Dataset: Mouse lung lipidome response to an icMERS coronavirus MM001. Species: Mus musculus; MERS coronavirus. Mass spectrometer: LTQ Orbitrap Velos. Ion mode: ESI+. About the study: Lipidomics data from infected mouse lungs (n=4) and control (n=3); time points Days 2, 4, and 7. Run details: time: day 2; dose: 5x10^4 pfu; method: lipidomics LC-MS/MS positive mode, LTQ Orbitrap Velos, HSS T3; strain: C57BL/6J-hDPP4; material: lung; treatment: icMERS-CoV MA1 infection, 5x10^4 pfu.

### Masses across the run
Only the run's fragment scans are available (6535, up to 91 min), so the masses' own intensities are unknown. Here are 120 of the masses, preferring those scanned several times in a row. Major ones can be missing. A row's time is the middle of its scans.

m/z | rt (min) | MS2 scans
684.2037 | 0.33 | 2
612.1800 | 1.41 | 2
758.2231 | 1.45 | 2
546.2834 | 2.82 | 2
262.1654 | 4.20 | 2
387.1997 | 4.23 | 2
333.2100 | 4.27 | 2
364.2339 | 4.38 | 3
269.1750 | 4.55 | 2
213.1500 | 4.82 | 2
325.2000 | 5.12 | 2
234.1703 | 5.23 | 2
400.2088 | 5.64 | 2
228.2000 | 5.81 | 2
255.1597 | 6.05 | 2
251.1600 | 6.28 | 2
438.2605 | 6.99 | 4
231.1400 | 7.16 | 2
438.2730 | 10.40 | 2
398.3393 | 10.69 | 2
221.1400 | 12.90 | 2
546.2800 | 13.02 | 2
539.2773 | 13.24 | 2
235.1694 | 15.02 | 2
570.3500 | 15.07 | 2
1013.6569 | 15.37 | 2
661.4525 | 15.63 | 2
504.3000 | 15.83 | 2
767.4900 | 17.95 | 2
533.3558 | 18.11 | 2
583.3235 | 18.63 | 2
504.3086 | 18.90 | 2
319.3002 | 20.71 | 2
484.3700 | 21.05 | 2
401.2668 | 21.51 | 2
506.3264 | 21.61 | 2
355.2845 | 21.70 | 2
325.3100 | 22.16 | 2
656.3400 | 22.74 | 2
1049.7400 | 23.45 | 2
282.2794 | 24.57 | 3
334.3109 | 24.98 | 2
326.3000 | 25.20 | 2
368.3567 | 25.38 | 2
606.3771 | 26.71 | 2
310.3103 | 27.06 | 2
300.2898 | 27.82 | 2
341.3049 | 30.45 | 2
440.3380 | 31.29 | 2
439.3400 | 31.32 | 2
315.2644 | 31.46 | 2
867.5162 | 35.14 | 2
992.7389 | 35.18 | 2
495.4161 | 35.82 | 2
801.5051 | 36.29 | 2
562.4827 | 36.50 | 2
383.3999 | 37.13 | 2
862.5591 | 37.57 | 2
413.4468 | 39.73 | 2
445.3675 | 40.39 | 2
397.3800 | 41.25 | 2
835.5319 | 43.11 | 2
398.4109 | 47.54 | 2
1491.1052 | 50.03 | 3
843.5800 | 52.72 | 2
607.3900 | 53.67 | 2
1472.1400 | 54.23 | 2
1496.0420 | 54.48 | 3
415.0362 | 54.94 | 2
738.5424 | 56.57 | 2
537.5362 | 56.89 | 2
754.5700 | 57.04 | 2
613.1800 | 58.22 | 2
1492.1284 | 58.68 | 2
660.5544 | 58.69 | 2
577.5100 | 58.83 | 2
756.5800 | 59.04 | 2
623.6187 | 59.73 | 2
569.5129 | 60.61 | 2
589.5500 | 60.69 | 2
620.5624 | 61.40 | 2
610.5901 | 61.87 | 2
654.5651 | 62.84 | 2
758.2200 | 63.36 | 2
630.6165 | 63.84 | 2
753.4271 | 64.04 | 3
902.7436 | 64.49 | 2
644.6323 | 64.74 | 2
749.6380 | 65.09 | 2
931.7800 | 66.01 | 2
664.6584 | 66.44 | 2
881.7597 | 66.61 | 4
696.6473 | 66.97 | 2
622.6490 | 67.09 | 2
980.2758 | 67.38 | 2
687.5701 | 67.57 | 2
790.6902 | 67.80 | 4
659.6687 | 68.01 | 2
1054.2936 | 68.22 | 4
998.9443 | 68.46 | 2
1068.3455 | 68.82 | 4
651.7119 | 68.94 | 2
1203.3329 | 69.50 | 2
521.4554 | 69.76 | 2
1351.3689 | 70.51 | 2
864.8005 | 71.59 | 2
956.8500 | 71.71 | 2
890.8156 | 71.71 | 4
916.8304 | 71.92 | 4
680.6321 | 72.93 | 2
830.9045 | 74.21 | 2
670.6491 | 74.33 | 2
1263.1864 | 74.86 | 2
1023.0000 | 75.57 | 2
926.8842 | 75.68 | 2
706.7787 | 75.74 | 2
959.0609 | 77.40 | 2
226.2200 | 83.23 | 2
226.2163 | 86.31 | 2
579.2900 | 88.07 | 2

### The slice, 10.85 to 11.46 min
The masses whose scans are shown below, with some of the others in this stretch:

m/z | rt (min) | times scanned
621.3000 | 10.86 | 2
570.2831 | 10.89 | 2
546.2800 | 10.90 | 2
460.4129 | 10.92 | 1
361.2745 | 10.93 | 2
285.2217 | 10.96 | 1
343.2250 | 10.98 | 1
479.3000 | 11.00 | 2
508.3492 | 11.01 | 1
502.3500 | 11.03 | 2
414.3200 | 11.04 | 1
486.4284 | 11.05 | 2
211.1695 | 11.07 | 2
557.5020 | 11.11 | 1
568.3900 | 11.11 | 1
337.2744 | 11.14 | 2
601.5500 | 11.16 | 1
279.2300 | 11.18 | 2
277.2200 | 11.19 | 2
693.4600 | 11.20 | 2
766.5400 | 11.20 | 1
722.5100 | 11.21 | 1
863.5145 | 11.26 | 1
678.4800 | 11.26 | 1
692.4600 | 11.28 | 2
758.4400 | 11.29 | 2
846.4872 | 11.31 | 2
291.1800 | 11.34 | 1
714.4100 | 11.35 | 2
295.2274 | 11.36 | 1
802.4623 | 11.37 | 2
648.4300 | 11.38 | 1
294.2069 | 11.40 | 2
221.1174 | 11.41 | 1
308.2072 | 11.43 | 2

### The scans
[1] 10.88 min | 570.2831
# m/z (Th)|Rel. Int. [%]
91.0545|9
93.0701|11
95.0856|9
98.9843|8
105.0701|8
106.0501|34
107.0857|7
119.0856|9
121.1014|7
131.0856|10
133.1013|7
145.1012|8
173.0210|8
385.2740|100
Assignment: C28H44NO9P, seen as [M+H]+: LPS 22:6. The chain is known only by its carbons and double bonds. Belongs to lysophosphatidylserine.
Annotated peaks: 91.0545 C7H7+; 93.0701 C7H9+; 95.0856 C7H11+; 98.9843 H4O4P+; 105.0701 C8H9+; 106.0501 C3H8NO3+; 107.0857 C8H11+; 119.0856 C9H11+; 121.1014 C9H13+; 131.0856 C10H11+; 133.1013 C10H13+; 145.1012 C11H13+; 173.0210 C3H10O6P+

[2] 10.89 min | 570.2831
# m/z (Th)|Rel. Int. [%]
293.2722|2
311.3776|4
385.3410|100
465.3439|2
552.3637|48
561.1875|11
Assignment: Composition C28H45NO9P+; not identified further. This scan alone may not settle the call. Much of the strong signal is not assigned to this ion.

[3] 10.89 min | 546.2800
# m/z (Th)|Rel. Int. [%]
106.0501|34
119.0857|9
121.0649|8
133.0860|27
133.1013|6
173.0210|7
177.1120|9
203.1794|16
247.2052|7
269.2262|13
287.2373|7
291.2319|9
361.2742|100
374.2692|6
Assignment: Lipid LPS 20:4 (C26H44NO9P, [M+H]+); chains and positions are not fixed.
Annotated peaks: 106.0501 C3H8NO3+; 119.0857 C9H11+; 121.0649 C8H9O+; 133.0860 C6H13O3+; 133.1013 C10H13+; 173.0210 C3H10O6P+; 177.1120 C8H17O4+; 203.1794 C15H23+; 247.2052 C17H27O+; 269.2262 C20H29+; 287.2373 C20H31O+; 291.2319 C19H31O2+; 361.2742 C23H37O3+; 374.2692 C23H36NO3+

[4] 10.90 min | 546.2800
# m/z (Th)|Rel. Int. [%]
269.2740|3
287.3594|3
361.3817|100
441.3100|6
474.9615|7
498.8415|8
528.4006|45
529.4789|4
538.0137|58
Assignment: Composition C26H45NO9P+; not identified further. This scan alone may not settle the call. Much of the strong signal is not assigned to this ion.

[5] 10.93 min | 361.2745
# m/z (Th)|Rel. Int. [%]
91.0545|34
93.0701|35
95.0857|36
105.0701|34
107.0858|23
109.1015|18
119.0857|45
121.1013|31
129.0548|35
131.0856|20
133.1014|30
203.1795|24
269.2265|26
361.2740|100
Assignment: Composition C23H37O3+; not identified further.
Annotated peaks: 91.0545 C7H7+; 93.0701 C7H9+; 95.0857 C7H11+; 105.0701 C8H9+; 107.0858 C8H11+; 109.1015 C8H13+; 119.0857 C9H11+; 121.1013 C9H13+; 129.0548 C6H9O3+; 131.0856 C10H11+; 133.1014 C10H13+; 203.1795 C15H23+; 269.2265 C20H29+; 361.2740 C23H37O3+ (precursor)

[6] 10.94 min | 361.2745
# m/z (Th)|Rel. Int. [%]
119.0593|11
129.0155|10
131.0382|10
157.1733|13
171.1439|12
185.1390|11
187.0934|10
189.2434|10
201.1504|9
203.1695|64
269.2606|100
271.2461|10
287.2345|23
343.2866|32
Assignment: Composition C23H37O3+; not identified further. This scan alone may not settle the call. Much of the strong signal is not assigned to this ion.

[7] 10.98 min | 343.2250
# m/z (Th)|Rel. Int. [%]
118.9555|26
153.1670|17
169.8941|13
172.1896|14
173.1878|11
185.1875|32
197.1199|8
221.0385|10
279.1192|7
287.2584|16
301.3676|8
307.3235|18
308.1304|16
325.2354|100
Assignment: Best ion formula, uncertain: C22H31O3+. This scan alone may not settle the call. Much of the strong signal is not assigned to this ion.

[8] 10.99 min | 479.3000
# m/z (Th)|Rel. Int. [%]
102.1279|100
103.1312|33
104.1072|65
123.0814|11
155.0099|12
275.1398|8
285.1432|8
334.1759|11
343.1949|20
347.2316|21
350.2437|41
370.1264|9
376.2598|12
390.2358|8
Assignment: Fragments with one fitting formula: 123.0814 C8H11O+, 104.1072 C5H14NO+, 102.1279 C6H16N+. Often a marker: 104.1072 (choline); isomers are possible.

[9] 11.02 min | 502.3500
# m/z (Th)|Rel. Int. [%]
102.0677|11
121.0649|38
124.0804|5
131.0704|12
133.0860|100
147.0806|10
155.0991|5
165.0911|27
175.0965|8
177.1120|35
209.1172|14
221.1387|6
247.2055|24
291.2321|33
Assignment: Ranked ion formulas (unconfirmed): C30H48NO5+ 0.28.

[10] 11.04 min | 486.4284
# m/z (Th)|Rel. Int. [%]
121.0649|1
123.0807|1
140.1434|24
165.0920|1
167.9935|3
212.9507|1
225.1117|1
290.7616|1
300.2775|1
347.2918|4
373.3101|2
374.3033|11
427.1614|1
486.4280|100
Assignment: Best ion formula, uncertain: C28H52N7+.
Structure candidates for C28H51N7 [M+H]+, most likely first: CCCCCCCCN(c1nc(N2CCCC2)nc(N2CCCC2)n1)C1CC(C)(C)NC(C)(C)C1, p=34%; not listed, p=66%
Annotated peaks: 140.1434 C9H18N+; 347.2918 C19H35N6+; 373.3101 C21H37N6+; 374.3033 C20H36N7+; 486.4280 C28H52N7+ (precursor)

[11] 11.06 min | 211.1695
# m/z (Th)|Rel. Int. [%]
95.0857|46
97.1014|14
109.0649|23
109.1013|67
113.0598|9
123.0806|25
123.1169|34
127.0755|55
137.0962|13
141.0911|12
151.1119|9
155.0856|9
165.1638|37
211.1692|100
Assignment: Likely formula C13H22O2 ([M+H]+, ion C13H23O2+).
Structure candidates for C13H22O2 [M+H]+, most likely first: 2-heptyl-3,4-dimethyl-2H-furan-5-one, CCCCCCCC1OC(=O)C(C)=C1C, p=17%; 5-methyl-3-(5-methylheptyl)furan-2(5H)-one, CCC(C)CCCCC1=CC(C)OC1=O, p=4%; 3-nonylideneoxolan-2-one, CCCCCCCCC=C1CCOC1=O, p=3%; not listed, p=76%
Annotated peaks: 95.0857 C7H11+; 97.1014 C7H13+; 109.0649 C7H9O+; 109.1013 C8H13+; 113.0598 C6H9O2+; 123.0806 C8H11O+; 123.1169 C9H15+; 127.0755 C7H11O2+; 137.0962 C9H13O+; 141.0911 C8H13O2+; 151.1119 C10H15O+; 165.1638 C12H21+; 211.1692 C13H23O2+ (precursor)

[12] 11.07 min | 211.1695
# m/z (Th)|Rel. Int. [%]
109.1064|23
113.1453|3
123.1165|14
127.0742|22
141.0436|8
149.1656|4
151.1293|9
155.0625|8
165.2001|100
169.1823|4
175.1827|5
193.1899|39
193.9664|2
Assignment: Composition C13H23O2+; not identified further. This scan alone may not settle the call. Much of the strong signal is not assigned to this ion.

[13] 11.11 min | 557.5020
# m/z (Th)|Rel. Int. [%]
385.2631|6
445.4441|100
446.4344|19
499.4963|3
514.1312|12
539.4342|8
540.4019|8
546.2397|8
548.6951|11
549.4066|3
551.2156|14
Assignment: Ranked ion formulas (unconfirmed): C36H65N2O2+ 0.31.

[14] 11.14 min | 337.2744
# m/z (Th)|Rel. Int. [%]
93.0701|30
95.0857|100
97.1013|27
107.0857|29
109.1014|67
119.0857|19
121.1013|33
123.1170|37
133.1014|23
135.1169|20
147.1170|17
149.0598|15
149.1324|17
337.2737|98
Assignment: Probably MG 18:2, C21H38O4, as [M+H-H2O]+.
Annotated peaks: 93.0701 C7H9+; 95.0857 C7H11+; 97.1013 C7H13+; 107.0857 C8H11+; 109.1014 C8H13+; 119.0857 C9H11+; 121.1013 C9H13+; 123.1170 C9H15+; 133.1014 C10H13+; 135.1169 C10H15+; 147.1170 C11H15+; 149.0598 C9H9O2+; 149.1324 C11H17+; 337.2737 C21H37O3+ (precursor)

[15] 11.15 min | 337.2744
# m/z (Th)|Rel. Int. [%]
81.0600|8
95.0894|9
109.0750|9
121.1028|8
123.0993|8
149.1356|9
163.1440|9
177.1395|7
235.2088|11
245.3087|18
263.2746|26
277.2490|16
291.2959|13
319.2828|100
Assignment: Best ion formula, uncertain: C21H37O3+. Much of the strong signal is not assigned to this ion.

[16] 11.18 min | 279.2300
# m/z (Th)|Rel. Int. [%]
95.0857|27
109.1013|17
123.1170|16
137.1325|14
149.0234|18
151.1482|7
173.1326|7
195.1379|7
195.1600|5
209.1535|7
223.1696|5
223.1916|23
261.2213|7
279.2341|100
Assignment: Best ion formula, uncertain: C18H31O2+.
Annotated peaks: 95.0857 C7H11+; 109.1013 C8H13+; 123.1170 C9H15+; 137.1325 C10H17+; 151.1482 C11H19+; 195.1379 C12H19O2+; 209.1535 C13H21O2+; 223.1696 C14H23O2+; 261.2213 C18H29O+; 279.2341 C18H31O2+ (precursor)

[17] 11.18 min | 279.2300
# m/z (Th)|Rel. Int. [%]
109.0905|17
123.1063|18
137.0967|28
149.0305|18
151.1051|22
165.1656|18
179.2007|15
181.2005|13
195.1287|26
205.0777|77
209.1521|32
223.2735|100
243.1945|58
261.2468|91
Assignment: Best ion formula, uncertain: C18H31O2+. This scan alone may not settle the call. Much of the strong signal is not assigned to this ion.

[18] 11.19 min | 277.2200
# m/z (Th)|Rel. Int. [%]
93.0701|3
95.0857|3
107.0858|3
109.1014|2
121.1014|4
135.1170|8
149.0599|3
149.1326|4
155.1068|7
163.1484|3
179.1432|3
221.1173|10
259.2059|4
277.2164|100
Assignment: No confident match or formula.

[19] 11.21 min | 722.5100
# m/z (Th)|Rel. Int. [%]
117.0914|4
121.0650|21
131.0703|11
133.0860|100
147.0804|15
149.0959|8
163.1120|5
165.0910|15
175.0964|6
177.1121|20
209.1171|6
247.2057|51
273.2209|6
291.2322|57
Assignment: Tentatively CCCCCCCCCc1ccc(OCCOCCOCCOCCOCCOCCOCCOCCOCCOCCOCCO)cc1 or a related isomer (C37H68O12, [M+NH4]+). Likely class: Phenol ethers.
Structure candidates for C37H68O12 [M+NH4]+, most likely first: CCCCCCCCCc1ccc(OCCOCCOCCOCCOCCOCCOCCOCCOCCOCCOCCO)cc1, p=22%; CCCCCCC(C)(C)c1ccc(OCCOCCOCCOCCOCCOCCOCCOCCOCCOCCOCCO)cc1, p=5%; CCC(C)CCC(CC)c1ccc(OCCOCCOCCOCCOCCOCCOCCOCCOCCOCCOCCO)cc1, p=5%; CCCCCC(C)(CC)c1ccc(OCCOCCOCCOCCOCCOCCOCCOCCOCCOCCOCCO)cc1, p=4%; not listed, p=64%
Annotated peaks: 117.0914 C6H13O2+; 121.0650 C8H9O+; 131.0703 C6H11O3+; 133.0860 C6H13O3+; 147.0804 C10H11O+; 149.0959 C10H13O+; 163.1120 C11H15O+; 165.0910 C10H13O2+; 175.0964 C8H15O4+; 177.1121 C8H17O4+; 209.1171 C12H17O3+; 247.2057 C17H27O+; 273.2209 C19H29O+; 291.2322 C19H31O2+

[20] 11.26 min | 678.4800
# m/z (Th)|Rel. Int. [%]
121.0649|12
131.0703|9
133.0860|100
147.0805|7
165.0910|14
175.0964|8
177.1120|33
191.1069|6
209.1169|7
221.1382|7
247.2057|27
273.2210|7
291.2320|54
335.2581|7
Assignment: Tentatively CCCCCCCCCc1ccc(OCCOCCOCCOCCOCCOCCOCCOCCOCCOCCO)cc1 or a related isomer (C35H64O11, [M+NH4]+). Likely class: Phenol ethers.
Structure candidates for C35H64O11 [M+NH4]+, most likely first: CCCCCCCCCc1ccc(OCCOCCOCCOCCOCCOCCOCCOCCOCCOCCO)cc1, p=18%; CC(C)CC(C)CC(C)c1ccc(OCCOCCOCCOCCOCCOCCOCCOCCOCCOCCO)cc1, p=6%; CCC(C)CCC(CC)c1ccc(OCCOCCOCCOCCOCCOCCOCCOCCOCCOCCO)cc1, p=6%; CCCCCCC(C)(C)c1ccc(OCCOCCOCCOCCOCCOCCOCCOCCOCCOCCO)cc1, p=4%; CC(C)CCCCCCc1ccc(OCCOCCOCCOCCOCCOCCOCCOCCOCCOCCO)cc1, p=3%; not listed, p=63%
Annotated peaks: 121.0649 C8H9O+; 131.0703 C6H11O3+; 133.0860 C6H13O3+; 147.0805 C10H11O+; 165.0910 C10H13O2+; 175.0964 C8H15O4+; 177.1120 C8H17O4+; 191.1069 C12H15O2+; 209.1169 C12H17O3+; 221.1382 C10H21O5+; 247.2057 C17H27O+; 273.2210 C19H29O+; 291.2320 C19H31O2+; 335.2581 C21H35O3+

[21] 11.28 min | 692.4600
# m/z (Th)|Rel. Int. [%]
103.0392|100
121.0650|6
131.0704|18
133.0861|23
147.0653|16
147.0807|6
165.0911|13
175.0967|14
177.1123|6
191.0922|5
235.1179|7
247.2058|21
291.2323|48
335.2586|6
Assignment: Ranked ion formulas (unconfirmed): C35H66NO12+ 0.08. Fragments with one fitting formula: 103.0392 C4H7O3+.

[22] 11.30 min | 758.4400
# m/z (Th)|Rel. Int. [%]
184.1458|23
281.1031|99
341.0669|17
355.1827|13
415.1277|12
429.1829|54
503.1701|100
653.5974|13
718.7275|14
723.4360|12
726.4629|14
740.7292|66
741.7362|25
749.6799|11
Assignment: Reads as siloxane background ion. This scan alone may not settle the call.

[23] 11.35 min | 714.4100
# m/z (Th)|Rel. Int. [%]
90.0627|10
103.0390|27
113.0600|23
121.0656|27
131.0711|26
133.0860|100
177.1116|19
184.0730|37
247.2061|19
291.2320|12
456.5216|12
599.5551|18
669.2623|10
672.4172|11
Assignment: Fragments with one fitting formula: 121.0656 C8H9O+, 103.0390 C4H7O3+.

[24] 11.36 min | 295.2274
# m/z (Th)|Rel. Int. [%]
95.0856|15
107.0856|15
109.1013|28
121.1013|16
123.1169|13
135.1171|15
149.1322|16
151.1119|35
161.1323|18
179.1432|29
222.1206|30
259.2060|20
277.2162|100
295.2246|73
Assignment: Likely formula C18H30O3 ([M+H]+, ion C18H31O3+).
Annotated peaks: 95.0856 C7H11+; 107.0856 C8H11+; 109.1013 C8H13+; 121.1013 C9H13+; 123.1169 C9H15+; 135.1171 C10H15+; 149.1322 C11H17+; 151.1119 C10H15O+; 161.1323 C12H17+; 179.1432 C12H19O+; 259.2060 C18H27O+; 277.2162 C18H29O2+; 295.2246 C18H31O3+ (precursor)

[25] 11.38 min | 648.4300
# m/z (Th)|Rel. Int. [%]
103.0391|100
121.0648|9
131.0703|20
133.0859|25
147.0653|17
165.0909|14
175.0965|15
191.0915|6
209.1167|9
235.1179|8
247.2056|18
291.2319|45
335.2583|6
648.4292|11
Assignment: Likely formula C33H58O11 ([M+NH4]+, ion C33H62NO11+).
Structure candidates for C33H58O11 [M+NH4]+, most likely first: CCCCCCCCCc1ccc(OCCOCCOCCOCCOCCOCCOCCOCCOCC(=O)O)cc1 (in silico), p=19%; CCC(C)CCC(CC)c1ccc(OCCOCCOCCOCCOCCOCCOCCOCCOCC(=O)O)cc1, p=5%; not listed, p=76%
Annotated peaks: 103.0391 C4H7O3+; 121.0648 C8H9O+; 131.0703 C6H11O3+; 133.0859 C6H13O3+; 147.0653 C6H11O4+; 165.0909 C10H13O2+; 175.0965 C8H15O4+; 191.0915 C8H15O5+; 209.1167 C12H17O3+; 235.1179 C10H19O6+; 247.2056 C17H27O+; 291.2319 C19H31O2+; 335.2583 C21H35O3+; 648.4292 C33H62NO11+ (precursor)

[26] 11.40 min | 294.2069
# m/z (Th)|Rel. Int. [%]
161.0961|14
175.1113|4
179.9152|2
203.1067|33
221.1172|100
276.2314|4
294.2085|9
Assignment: Likely formula C17H24O3 ([M+NH4]+, ion C17H28NO3+). Likely class: Benzene and substituted derivatives.
Annotated peaks: 161.0961 C11H13O+; 221.1172 C13H17O3+; 294.2085 C17H28NO3+ (precursor)

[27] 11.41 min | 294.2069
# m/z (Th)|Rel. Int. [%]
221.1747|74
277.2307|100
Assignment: Best ion formula, uncertain: C17H28NO3+. Much of the strong signal is not assigned to this ion.

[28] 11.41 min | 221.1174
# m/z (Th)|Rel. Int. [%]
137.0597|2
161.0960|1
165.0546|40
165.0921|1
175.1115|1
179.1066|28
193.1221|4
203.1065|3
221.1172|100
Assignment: Composition C13H17O3+; not identified further.
Annotated peaks: 137.0597 C8H9O2+; 165.0546 C9H9O3+; 179.1066 C11H15O2+; 193.1221 C12H17O2+; 203.1065 C13H15O2+; 221.1172 C13H17O3+ (precursor)

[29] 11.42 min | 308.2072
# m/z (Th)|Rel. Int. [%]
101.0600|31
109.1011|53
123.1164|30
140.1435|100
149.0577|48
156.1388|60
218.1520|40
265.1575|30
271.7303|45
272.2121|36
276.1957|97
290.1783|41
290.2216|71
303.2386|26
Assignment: Fragments with one fitting formula: 140.1435 C9H18N+, 109.1011 C8H13+.

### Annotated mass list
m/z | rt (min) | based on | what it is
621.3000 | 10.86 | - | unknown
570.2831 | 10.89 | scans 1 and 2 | putatively LPS 22:6, C28H44NO9P [M+H]+
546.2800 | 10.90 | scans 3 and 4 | LPS 20:4, C26H44NO9P [M+H]+
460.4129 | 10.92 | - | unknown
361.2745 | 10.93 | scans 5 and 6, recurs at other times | C23H37O3+ (perhaps background, or a peak's tail)
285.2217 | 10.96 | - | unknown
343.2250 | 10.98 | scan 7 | tentatively C22H31O3+ (the spectrum may be mixed)
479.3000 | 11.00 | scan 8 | unknown
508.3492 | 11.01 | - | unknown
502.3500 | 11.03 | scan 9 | unknown
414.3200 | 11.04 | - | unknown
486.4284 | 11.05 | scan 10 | tentatively C28H52N7+
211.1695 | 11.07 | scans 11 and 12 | probably C13H22O2 [M+H]+
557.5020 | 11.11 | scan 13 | unknown
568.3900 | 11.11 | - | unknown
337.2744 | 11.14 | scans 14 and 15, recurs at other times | likely MG 18:2, C21H38O4 [M+H-H2O]+ (perhaps background, or a peak's tail)
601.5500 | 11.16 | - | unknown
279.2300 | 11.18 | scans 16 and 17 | tentatively C18H31O2+
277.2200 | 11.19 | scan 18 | unknown
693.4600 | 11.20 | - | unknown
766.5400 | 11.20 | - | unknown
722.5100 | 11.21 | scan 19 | tentatively CCCCCCCCCc1ccc(OCCOCCOCCOCCOCCOCCOCCOCCOCCOCCOCCO)cc1 or an isomer, C37H68O12 [M+NH4]+, usually a lab contaminant
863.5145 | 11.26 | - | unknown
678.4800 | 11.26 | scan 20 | tentatively CCCCCCCCCc1ccc(OCCOCCOCCOCCOCCOCCOCCOCCOCCOCCO)cc1 or an isomer, C35H64O11 [M+NH4]+, usually a lab contaminant
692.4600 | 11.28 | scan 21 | unknown
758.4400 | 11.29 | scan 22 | probably a siloxane background ion
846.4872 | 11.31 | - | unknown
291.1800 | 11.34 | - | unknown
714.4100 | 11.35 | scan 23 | unknown
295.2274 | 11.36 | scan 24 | probably C18H30O3 [M+H]+
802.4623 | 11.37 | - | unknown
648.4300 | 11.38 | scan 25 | probably C33H58O11 [M+NH4]+
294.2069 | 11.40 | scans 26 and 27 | probably C17H24O3 [M+NH4]+
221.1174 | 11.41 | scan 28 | C13H17O3+
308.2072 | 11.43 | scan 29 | unknown